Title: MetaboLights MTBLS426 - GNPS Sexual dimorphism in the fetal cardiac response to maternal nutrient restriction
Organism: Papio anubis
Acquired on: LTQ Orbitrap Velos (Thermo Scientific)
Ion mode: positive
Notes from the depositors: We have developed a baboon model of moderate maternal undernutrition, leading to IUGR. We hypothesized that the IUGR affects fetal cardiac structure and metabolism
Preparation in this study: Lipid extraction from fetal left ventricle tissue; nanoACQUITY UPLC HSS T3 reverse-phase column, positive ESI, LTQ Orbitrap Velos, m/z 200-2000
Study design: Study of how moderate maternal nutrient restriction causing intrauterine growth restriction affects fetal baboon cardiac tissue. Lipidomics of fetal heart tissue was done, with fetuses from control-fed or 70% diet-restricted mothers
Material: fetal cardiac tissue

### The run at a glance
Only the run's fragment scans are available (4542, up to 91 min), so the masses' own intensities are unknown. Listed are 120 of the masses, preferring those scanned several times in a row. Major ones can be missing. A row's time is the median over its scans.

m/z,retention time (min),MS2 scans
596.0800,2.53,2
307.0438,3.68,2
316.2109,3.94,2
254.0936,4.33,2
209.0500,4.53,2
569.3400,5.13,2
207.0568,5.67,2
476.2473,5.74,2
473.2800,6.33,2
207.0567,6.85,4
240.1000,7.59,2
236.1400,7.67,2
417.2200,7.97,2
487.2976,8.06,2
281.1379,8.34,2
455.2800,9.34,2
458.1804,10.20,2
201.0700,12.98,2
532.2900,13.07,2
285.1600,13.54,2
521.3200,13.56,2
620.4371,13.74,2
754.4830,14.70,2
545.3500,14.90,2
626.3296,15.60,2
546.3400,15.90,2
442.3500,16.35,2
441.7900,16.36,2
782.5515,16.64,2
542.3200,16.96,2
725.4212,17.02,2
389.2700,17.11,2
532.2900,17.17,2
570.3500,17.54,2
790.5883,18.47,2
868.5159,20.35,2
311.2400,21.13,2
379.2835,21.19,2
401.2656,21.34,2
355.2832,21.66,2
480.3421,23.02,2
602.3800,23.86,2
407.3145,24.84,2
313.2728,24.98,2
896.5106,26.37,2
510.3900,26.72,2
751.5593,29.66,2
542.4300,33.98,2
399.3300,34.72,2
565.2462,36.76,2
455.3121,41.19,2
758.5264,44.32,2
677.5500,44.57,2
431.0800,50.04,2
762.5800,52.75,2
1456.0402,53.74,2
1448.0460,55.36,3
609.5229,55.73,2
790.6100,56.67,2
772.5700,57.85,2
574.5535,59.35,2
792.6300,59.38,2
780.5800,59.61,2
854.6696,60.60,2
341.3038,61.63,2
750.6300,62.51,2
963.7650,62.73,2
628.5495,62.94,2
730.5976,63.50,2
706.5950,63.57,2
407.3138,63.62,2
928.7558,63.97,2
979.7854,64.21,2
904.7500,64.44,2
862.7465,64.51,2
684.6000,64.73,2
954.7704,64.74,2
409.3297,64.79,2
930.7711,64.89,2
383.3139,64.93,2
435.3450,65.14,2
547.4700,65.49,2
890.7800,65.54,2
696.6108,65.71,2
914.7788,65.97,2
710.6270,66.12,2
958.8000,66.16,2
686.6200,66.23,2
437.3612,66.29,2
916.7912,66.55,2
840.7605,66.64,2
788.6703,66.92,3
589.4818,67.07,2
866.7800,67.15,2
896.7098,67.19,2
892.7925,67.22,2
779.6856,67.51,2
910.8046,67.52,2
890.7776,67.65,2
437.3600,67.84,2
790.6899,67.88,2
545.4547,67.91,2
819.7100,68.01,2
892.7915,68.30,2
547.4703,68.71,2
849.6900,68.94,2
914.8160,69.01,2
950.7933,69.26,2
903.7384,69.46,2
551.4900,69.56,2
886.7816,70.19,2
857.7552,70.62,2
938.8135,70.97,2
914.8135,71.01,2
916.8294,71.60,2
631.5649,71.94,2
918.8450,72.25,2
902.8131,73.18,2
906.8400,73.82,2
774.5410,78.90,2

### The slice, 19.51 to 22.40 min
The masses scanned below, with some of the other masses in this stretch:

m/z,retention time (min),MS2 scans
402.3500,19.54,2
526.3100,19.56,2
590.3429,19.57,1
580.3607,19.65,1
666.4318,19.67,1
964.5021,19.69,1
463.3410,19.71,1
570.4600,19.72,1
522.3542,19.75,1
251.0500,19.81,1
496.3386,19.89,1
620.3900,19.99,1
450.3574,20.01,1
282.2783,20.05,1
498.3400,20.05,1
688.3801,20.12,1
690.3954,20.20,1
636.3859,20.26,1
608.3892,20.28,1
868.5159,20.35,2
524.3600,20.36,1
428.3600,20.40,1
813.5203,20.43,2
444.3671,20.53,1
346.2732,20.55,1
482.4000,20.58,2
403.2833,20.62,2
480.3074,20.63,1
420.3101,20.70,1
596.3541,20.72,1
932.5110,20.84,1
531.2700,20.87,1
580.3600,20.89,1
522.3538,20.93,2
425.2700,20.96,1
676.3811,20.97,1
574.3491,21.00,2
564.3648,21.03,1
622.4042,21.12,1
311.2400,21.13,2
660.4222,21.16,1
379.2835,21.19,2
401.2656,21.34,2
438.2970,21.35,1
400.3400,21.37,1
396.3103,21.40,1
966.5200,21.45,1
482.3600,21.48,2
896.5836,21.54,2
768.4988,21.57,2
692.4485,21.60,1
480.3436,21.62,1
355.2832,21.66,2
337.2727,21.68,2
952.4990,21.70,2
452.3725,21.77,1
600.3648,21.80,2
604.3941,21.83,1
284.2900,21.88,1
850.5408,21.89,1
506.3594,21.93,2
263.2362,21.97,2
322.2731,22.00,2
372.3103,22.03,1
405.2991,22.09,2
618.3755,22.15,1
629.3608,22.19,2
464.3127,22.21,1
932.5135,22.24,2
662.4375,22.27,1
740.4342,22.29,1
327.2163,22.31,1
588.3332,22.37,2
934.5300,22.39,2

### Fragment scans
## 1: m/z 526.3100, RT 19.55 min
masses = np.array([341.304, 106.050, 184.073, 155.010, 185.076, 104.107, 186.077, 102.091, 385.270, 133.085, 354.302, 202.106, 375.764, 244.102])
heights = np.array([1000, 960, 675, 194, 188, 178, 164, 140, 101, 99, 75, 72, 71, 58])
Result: Tentatively the lipid LPS 18:0 (C24H48NO9P, [M+H]+). A better scan would help confirm this.
Peaks: 385.270 = C18H42O6P+; 354.302 = C21H40NO3+; 341.304 = C21H41O3+; 184.073 = C5H15NO4P+; 155.010 = C3H8O5P+; 133.085 = C6H13O3+; 106.050 = C3H8NO3+; 104.107 = C5H14NO+; 102.091 = C5H12NO+

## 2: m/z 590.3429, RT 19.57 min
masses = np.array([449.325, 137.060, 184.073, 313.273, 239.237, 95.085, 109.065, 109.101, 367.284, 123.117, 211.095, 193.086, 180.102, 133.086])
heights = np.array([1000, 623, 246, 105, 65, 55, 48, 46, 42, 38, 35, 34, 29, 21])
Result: Composition C29H53NO9P+; not identified further. Class: Glycerophospholipids.
Peaks: 449.325 = C27H45O5+; 367.284 = C22H39O4+; 313.273 = C19H37O3+; 239.237 = C16H31O+; 184.073 = C5H15NO4P+; 137.060 = C8H9O2+; 109.101 = C8H13+; 109.065 = C7H9O+; 95.085 = C7H11+

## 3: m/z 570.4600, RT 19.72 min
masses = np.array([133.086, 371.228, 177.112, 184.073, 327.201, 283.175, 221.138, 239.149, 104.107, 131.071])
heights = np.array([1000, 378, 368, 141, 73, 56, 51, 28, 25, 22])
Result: Likely formula C29H60O9 ([M+NH4]+, ion C29H64NO9+).
Candidates for C29H60O9 [M+NH4]+, with the chance of each: CCCCCCCCCCCC(C)OCCOCCOCCOCCOCCOCCOCCOCCO 0.27; CCCCCCCCCCCCCOCCOCCOCCOCCOCCOCCOCCOCCO 0.18; not listed 0.55
Peaks: 371.228 = C16H35O9+; 327.201 = C14H31O8+; 283.175 = C12H27O7+; 221.138 = C10H21O5+; 177.112 = C8H17O4+; 133.086 = C6H13O3+

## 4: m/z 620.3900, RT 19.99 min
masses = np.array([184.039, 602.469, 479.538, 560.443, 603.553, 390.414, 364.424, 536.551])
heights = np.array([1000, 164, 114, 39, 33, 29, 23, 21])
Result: Candidate ion formulas, none certain: C31H59NO9P+ 0.11. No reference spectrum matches.

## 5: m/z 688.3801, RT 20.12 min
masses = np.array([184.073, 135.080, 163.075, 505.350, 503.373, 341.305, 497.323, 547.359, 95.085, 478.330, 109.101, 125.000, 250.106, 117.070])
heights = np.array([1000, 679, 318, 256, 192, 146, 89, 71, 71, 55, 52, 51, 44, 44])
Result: Composition C34H59NO11P+; not identified further. Class: Glycerophospholipids.
Peaks: 505.350 = C30H49O6+; 503.373 = C31H51O5+; 341.305 = C21H41O3+; 250.106 = C13H16NO4+; 184.073 = C5H15NO4P+; 163.075 = C10H11O2+; 135.080 = C9H11O+; 125.000 = C2H6O4P+; 117.070 = C9H9+; 109.101 = C8H13+; 95.085 = C7H11+

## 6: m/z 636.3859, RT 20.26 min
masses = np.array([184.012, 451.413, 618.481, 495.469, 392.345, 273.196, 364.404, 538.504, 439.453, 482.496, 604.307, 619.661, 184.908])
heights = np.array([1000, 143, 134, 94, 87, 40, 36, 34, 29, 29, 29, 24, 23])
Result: Candidate ion formulas, none certain: C31H59NO10P+ 0.21. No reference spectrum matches.

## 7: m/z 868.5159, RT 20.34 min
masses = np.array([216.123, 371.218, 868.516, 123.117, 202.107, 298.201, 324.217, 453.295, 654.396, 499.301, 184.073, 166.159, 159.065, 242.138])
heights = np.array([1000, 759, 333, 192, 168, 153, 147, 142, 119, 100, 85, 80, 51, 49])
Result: Small ions: 166.159 C11H20N+, 123.117 C9H15+. Formula: undetermined. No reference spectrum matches.

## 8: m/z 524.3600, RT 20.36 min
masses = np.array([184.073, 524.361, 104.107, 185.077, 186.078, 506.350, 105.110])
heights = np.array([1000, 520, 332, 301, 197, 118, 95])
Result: Best ion formula, uncertain: C26H53NO7P+. What was isolated is the M+2 isotope of that ion.

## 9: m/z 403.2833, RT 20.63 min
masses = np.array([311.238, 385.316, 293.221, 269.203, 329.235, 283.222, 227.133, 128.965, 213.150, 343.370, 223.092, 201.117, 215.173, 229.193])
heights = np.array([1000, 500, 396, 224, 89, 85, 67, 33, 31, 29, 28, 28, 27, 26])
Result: Best ion formula, uncertain: C25H39O4+. Some main peaks are unassigned, so the spectrum may be mixed.

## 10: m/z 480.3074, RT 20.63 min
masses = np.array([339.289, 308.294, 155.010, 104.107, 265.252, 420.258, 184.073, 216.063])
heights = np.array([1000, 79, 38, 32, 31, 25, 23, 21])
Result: lysophosphatidylethanolamine; LPE 18:1; C23H46NO7P; [M+H]+.
Peaks: 339.289 = C21H39O3+; 308.294 = C20H38NO+

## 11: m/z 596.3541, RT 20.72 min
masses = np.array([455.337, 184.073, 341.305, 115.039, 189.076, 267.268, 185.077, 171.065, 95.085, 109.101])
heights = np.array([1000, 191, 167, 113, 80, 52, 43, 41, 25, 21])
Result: Composition C28H55NO10P+; not identified further. Class: Glycerophospholipids.
Peaks: 455.337 = C26H47O6+; 341.305 = C21H41O3+; 267.268 = C18H35O+; 189.076 = C8H13O5+; 184.073 = C5H15NO4P+; 171.065 = C8H11O4+; 115.039 = C5H7O3+

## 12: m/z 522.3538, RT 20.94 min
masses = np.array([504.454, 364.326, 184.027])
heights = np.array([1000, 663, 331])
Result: Composition C26H53NO7P+; not identified further. A better scan would help confirm this. Some main peaks are unassigned, so the spectrum may be mixed.

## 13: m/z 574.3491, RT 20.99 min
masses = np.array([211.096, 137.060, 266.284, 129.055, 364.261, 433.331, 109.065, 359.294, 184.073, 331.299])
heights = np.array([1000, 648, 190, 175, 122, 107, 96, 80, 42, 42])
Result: Tentatively the lipid PE 24:3 (C29H52NO8P, [M+H]+). A better scan would help confirm this.
Peaks: 433.331 = C27H45O4+; 364.261 = C18H39NO4P+; 359.294 = C24H39O2+; 331.299 = C23H39O+; 266.284 = C18H36N+; 211.096 = C11H15O4+; 184.073 = C5H15NO4P+; 137.060 = C8H9O2+; 129.055 = C6H9O3+; 109.065 = C7H9O+

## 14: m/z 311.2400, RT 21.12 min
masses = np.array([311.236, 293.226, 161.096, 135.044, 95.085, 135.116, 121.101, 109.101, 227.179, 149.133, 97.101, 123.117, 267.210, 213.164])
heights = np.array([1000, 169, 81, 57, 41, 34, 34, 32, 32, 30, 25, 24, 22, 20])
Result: Small ions: 149.133 C11H17+, 135.116 C10H15+, 123.117 C9H15+, 121.101 C9H13+, 109.101 C8H13+, 97.101 C7H13+, 95.085 C7H11+. Formula: undetermined. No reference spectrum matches.

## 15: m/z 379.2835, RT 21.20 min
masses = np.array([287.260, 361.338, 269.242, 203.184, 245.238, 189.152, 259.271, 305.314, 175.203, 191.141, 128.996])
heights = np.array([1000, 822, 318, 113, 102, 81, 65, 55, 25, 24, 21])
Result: Composition C23H39O4+; not identified further. A better scan would help confirm this. Some main peaks are unassigned, so the spectrum may be mixed.

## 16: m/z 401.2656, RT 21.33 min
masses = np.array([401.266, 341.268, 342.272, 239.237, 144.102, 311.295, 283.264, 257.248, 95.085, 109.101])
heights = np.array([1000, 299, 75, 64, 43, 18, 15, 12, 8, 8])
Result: Best ion formula, uncertain: C23H38NaO4+. Another ion of the same compound would help confirm this.
Peaks: 401.266 = C23H38NaO4+ precursor; 341.268 = C20H37O4+; 283.264 = C18H35O2+; 257.248 = C16H33O2+; 239.237 = C16H31O+

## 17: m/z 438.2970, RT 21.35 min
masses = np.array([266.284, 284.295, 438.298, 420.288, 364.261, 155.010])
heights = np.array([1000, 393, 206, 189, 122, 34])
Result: Lipid LPE O-16:1 (C21H44NO6P, [M+H]+), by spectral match. Double-bond position and branching are not determined.
Peaks: 438.298 = C21H45NO6P+ precursor; 420.288 = C21H43NO5P+; 364.261 = C18H39NO4P+; 284.295 = C18H38NO+; 266.284 = C18H36N+; 155.010 = C3H8O5P+

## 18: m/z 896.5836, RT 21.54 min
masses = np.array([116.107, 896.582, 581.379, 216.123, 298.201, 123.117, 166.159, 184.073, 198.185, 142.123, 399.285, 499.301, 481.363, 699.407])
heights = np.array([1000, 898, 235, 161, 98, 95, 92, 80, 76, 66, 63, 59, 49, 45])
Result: Small ions: 166.159 C11H20N+, 142.123 C8H16NO+, 123.117 C9H15+. Formula: undetermined. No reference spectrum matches.

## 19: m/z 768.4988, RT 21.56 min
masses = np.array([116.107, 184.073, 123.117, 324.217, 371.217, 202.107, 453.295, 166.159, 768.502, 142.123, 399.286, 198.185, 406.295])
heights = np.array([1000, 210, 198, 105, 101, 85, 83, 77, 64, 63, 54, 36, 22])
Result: Small ions: 166.159 C11H20N+, 142.123 C8H16NO+, 123.117 C9H15+. Formula: undetermined. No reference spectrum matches.

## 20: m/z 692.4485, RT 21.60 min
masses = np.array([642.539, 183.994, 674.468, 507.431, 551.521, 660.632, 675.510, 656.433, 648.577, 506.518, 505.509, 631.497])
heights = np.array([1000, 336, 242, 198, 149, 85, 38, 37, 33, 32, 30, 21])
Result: Best ion formula, uncertain: C35H67NO10P+. Some main peaks are unassigned, so the spectrum may be mixed.

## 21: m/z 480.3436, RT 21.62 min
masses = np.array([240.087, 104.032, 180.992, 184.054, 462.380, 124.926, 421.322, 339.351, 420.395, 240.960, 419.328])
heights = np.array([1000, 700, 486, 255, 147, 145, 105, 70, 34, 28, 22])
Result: Best ion formula, uncertain: C24H51NO6P+.

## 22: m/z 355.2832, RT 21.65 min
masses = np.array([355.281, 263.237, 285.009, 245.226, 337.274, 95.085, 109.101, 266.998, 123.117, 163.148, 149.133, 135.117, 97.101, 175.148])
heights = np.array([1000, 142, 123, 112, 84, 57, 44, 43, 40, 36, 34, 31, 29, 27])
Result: Precursor loses H2O to 337.274. Small ions: 163.148 C12H19+, 149.133 C11H17+, 135.117 C10H15+, 123.117 C9H15+, 109.101 C8H13+, 97.101 C7H13+, 95.085 C7H11+. Formula: undetermined. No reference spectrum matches.

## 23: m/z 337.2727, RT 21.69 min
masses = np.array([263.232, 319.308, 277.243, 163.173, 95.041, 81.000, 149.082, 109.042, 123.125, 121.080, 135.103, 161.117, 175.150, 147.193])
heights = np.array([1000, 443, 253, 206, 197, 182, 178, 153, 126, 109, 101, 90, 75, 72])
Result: Best ion formula, uncertain: C21H37O3+. Some main peaks are unassigned, so the spectrum may be mixed.

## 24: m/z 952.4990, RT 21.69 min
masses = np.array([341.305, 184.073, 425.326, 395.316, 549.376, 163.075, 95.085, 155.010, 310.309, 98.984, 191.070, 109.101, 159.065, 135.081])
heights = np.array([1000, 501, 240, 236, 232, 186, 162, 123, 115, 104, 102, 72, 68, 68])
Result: Small ions: 135.081 C9H11O+, 109.101 C8H13+, 95.085 C7H11+. Formula: undetermined. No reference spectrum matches.

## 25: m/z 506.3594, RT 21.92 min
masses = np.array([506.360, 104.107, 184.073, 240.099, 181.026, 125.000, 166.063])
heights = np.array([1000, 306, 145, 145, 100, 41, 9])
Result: [M+H]+ of LPC O-18:2, C26H52NO6P.
Peaks: 506.360 = C26H53NO6P+ precursor; 240.099 = C8H19NO5P+; 184.073 = C5H15NO4P+; 181.026 = C5H10O5P+; 125.000 = C2H6O4P+; 104.107 = C5H14NO+

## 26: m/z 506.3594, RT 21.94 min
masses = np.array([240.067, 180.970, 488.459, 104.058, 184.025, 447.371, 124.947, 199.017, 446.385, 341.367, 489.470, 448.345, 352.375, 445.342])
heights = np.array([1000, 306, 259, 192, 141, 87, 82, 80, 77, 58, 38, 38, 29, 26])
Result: Composition C26H53NO6P+; not identified further. A better scan would help confirm this.

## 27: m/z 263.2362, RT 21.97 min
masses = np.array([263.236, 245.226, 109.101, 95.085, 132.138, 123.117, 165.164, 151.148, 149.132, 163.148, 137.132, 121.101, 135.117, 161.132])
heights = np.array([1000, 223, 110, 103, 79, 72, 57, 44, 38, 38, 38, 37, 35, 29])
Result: Composition C18H31O+; not identified further.
Peaks: 263.236 = C18H31O+ precursor; 245.226 = C18H29+; 165.164 = C12H21+; 163.148 = C12H19+; 161.132 = C12H17+; 151.148 = C11H19+; 149.132 = C11H17+; 137.132 = C10H17+; 135.117 = C10H15+; 123.117 = C9H15+; 121.101 = C9H13+; 109.101 = C8H13+; 95.085 = C7H11+

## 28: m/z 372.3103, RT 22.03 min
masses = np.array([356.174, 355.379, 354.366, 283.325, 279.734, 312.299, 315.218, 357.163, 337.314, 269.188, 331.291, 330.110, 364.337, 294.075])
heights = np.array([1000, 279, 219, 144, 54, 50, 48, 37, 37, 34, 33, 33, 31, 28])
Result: Best ion formula, uncertain: C21H42NO4+. Some main peaks are unassigned, so the spectrum may be mixed.

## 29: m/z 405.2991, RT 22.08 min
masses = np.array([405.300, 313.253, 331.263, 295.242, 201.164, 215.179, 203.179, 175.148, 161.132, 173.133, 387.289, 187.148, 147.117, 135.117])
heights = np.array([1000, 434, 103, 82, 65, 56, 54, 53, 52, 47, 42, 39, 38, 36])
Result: Likely formula C25H40O4 ([M+H]+, ion C25H41O4+).
Peaks: 405.300 = C25H41O4+ precursor; 387.289 = C25H39O3+; 331.263 = C22H35O2+; 313.253 = C22H33O+; 295.242 = C22H31+; 215.179 = C16H23+; 203.179 = C15H23+; 201.164 = C15H21+; 187.148 = C14H19+; 175.148 = C13H19+; 173.133 = C13H17+; 161.132 = C12H17+; 147.117 = C11H15+; 135.117 = C10H15+

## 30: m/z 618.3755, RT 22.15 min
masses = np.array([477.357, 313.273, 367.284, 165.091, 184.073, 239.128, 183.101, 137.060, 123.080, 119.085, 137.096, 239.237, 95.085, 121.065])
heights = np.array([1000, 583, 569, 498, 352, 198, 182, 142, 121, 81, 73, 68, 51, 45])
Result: Precursor loses C2H8NO4P to 477.357. Small ions: 137.096 C9H13O+, 123.080 C8H11O+, 119.085 C9H11+, 95.085 C7H11+. Candidate ion formulas, none certain: C31H57NO9P+ 0.33; C38H52NO6+ 0.16. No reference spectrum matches.

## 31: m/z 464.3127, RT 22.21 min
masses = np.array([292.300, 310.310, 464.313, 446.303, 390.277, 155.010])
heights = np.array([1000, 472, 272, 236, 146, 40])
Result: [M+H]+ of LPE O-18:2, C23H46NO6P.
Peaks: 464.313 = C23H47NO6P+ precursor; 446.303 = C23H45NO5P+; 390.277 = C20H41NO4P+; 310.310 = C20H40NO+; 292.300 = C20H38N+; 155.010 = C3H8O5P+

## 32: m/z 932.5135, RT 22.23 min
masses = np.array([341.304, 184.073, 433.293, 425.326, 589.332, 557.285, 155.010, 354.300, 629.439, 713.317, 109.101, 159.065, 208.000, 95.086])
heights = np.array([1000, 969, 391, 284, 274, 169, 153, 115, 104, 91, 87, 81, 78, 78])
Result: Small ions: 109.101 C8H13+, 95.086 C7H11+. Formula: undetermined. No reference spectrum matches.

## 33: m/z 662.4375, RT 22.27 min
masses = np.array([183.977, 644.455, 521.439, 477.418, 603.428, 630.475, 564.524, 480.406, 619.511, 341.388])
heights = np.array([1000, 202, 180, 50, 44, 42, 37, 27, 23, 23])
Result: Candidate ion formulas, none certain: C34H65NO9P+ 0.23. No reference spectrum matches.

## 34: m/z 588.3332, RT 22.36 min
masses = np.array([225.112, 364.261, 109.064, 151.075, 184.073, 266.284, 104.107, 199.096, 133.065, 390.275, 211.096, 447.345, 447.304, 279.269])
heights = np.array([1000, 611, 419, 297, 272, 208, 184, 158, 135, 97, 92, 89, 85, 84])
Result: Small ions: 104.107 C5H14NO+. Possible markers: 104.107 (choline). Candidate ion formulas, none certain: C29H50NO11+ 0.08. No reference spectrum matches.

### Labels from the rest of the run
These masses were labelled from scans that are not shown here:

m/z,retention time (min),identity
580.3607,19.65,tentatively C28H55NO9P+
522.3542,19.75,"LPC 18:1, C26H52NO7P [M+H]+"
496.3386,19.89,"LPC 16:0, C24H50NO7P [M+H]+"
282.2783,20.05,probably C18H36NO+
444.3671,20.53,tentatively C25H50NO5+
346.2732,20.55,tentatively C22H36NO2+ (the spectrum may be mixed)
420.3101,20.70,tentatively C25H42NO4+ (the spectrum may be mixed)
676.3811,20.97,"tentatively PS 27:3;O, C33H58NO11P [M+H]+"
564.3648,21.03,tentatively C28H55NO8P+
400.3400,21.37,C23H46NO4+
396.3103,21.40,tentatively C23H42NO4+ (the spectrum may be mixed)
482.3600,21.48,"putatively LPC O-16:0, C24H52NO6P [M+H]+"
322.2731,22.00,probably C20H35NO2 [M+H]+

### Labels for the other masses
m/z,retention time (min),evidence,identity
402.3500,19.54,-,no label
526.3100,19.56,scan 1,"tentatively LPS 18:0, C24H48NO9P [M+H]+"
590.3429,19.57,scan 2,C29H53NO9P+
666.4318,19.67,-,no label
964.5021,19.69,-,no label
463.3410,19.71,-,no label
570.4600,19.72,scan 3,probably C29H60O9 [M+NH4]+
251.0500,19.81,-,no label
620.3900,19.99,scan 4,no label
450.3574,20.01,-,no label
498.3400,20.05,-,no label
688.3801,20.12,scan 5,C34H59NO11P+
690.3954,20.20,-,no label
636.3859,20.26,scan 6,no label
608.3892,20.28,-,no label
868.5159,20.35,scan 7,no label
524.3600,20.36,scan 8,perhaps an isotope peak of C26H53NO7P+
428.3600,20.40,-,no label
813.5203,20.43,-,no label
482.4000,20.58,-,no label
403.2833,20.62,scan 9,tentatively C25H39O4+ (the spectrum may be mixed)
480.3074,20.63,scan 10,"LPE 18:1, C23H46NO7P [M+H]+"
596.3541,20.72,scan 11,C28H55NO10P+
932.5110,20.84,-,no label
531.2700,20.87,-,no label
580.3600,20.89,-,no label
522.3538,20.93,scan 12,probably C26H53NO7P+ (the spectrum may be mixed)
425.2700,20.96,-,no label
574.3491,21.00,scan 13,"tentatively PE 24:3, C29H52NO8P [M+H]+"
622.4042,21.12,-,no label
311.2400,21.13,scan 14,no label
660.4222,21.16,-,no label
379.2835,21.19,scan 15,probably C23H39O4+ (the spectrum may be mixed)
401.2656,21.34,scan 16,tentatively C23H38NaO4+
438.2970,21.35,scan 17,"putatively LPE O-16:1, C21H44NO6P [M+H]+"
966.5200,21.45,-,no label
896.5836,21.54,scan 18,no label
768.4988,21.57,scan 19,no label
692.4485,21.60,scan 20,tentatively C35H67NO10P+ (the spectrum may be mixed)
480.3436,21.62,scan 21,tentatively C24H51NO6P+
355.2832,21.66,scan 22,no label
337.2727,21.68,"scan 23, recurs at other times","tentatively C21H37O3+ (the spectrum may be mixed) (perhaps background, or a peak's tail)"
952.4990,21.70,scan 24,no label
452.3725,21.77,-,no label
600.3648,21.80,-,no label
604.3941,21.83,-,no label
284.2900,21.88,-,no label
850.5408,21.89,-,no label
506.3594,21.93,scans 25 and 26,"LPC O-18:2, C26H52NO6P [M+H]+"
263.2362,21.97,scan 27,C18H31O+
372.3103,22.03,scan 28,tentatively C21H42NO4+ (the spectrum may be mixed)
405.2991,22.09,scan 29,probably C25H40O4 [M+H]+
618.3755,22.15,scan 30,no label
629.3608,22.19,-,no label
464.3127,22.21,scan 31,"LPE O-18:2, C23H46NO6P [M+H]+"
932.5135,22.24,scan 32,no label
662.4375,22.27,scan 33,no label
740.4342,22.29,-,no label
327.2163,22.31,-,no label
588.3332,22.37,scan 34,no label
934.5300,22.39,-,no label